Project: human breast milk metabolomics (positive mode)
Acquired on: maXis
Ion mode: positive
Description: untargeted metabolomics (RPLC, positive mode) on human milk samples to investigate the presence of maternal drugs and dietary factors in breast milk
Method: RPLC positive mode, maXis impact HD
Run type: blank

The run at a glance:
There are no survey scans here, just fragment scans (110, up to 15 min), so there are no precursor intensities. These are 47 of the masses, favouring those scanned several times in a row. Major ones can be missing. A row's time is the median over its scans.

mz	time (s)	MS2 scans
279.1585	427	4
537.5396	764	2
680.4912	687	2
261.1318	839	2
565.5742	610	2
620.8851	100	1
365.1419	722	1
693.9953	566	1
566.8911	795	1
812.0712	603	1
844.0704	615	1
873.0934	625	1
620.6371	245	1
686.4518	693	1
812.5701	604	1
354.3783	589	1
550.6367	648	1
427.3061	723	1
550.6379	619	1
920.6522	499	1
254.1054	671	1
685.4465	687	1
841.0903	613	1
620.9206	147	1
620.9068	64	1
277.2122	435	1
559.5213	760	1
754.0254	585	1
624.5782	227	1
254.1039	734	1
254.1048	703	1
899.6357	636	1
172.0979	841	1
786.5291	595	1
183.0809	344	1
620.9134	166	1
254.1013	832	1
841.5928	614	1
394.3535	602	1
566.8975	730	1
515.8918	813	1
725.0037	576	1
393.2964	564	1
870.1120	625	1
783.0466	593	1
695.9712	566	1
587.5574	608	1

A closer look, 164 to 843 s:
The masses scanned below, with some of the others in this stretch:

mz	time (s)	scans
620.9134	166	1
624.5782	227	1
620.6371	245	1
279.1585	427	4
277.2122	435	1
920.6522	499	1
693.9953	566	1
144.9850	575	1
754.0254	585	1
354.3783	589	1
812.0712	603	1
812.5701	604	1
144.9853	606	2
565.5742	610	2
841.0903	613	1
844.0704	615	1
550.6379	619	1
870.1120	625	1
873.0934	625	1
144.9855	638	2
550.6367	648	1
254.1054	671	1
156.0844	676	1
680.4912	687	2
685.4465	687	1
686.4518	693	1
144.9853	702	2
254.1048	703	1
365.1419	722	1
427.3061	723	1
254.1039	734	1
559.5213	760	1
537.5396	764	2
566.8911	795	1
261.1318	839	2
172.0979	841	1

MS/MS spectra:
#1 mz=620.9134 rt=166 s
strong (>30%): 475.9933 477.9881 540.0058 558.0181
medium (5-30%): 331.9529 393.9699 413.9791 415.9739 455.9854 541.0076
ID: Reads as inorganic or metal-containing ion. (p = 0.80)

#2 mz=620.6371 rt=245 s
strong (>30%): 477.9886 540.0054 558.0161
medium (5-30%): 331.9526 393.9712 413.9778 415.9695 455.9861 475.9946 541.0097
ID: Reads as inorganic or metal-containing ion. (p = 0.80)

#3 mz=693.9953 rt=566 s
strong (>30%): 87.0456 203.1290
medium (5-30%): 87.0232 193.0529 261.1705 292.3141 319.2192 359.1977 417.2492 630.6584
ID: Fragments with one fitting formula: 87.0456 C4H7O2+. No confident formula. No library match.

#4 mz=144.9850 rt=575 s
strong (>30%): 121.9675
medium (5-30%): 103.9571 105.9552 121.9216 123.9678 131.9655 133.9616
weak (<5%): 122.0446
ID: Reads as inorganic or metal-containing ion. A better scan would help confirm this. (p = 0.63)

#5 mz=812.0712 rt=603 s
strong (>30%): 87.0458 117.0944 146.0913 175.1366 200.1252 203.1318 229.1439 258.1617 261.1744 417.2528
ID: Fragments with one fitting formula: 146.0913 C5H12N3O2+, 87.0458 C4H7O2+. No confident formula. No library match.

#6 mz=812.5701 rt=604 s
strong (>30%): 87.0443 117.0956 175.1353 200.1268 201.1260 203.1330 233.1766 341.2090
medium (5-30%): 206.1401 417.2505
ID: Fragments with one fitting formula: 87.0443 C4H7O2+. No confident formula. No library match.

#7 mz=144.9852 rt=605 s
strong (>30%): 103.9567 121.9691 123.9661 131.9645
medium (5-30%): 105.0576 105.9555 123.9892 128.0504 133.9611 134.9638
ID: Reads as inorganic or metal-containing ion. (p = 0.80)

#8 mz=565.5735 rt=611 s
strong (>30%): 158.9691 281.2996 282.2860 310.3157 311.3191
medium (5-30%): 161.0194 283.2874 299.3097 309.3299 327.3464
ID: Tentative composition C36H73N2O2+. A better scan would help confirm this. Some main peaks are unassigned, so the spectrum may be mixed.

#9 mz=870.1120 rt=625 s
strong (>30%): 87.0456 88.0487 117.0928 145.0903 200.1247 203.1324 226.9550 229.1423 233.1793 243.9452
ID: Fragments with one fitting formula: 117.0928 C6H13O2+, 87.0456 C4H7O2+. No confident formula. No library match.

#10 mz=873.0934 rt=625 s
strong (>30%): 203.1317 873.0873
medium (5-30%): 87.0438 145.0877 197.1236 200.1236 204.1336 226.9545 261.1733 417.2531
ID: Fragments with one fitting formula: 87.0438 C4H7O2+. No confident formula. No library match.

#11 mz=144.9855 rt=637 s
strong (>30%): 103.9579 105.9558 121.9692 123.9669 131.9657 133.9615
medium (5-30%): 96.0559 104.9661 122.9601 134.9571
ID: Reads as inorganic or metal-containing ion. (p = 0.80)

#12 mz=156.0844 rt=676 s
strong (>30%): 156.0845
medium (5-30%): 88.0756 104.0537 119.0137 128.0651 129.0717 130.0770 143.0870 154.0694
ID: Tentative composition C8H14NS+.

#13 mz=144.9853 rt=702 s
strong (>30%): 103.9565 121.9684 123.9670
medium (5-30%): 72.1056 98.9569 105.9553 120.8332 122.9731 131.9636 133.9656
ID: Reads as inorganic or metal-containing ion. (p = 0.80)

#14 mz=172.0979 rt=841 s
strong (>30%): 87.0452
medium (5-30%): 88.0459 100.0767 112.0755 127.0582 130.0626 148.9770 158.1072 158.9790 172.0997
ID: Tentative composition C8H14NO3+. (p = 0.60).
Assigned peaks: 112.0755 C6H10NO+ (C2H4O2 lost); 100.0767 C5H10NO+ (C3H4O2 lost); 87.0452 C4H7O2+ (C4H7NO lost)

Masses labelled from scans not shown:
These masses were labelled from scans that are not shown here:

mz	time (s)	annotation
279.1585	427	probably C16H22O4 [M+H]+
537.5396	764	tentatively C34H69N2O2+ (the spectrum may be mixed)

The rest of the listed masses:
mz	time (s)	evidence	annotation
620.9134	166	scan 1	probably an inorganic or metal-containing ion
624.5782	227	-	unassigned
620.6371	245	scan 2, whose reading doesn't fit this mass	unassigned
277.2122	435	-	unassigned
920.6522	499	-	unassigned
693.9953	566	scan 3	unassigned
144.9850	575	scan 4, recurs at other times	probably an inorganic or metal-containing ion (perhaps background, or a peak's tail)
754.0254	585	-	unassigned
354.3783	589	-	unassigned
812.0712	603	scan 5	unassigned
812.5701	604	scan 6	unassigned
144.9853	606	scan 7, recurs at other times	probably an inorganic or metal-containing ion (perhaps background, or a peak's tail)
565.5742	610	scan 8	tentatively C36H73N2O2+ (the spectrum may be mixed)
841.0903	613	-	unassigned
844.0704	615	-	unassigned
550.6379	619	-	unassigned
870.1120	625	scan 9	unassigned
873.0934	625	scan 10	unassigned
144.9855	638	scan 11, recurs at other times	probably an inorganic or metal-containing ion (perhaps background, or a peak's tail)
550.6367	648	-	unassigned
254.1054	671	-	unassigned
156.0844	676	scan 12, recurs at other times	tentatively C8H14NS+ (perhaps background, or a peak's tail)
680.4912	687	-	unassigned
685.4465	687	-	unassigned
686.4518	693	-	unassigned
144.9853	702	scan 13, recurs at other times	probably an inorganic or metal-containing ion (perhaps background, or a peak's tail)
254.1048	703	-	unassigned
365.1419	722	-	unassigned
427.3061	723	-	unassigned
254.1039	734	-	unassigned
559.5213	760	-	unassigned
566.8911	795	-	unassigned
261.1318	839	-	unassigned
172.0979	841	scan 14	tentatively C8H14NO3+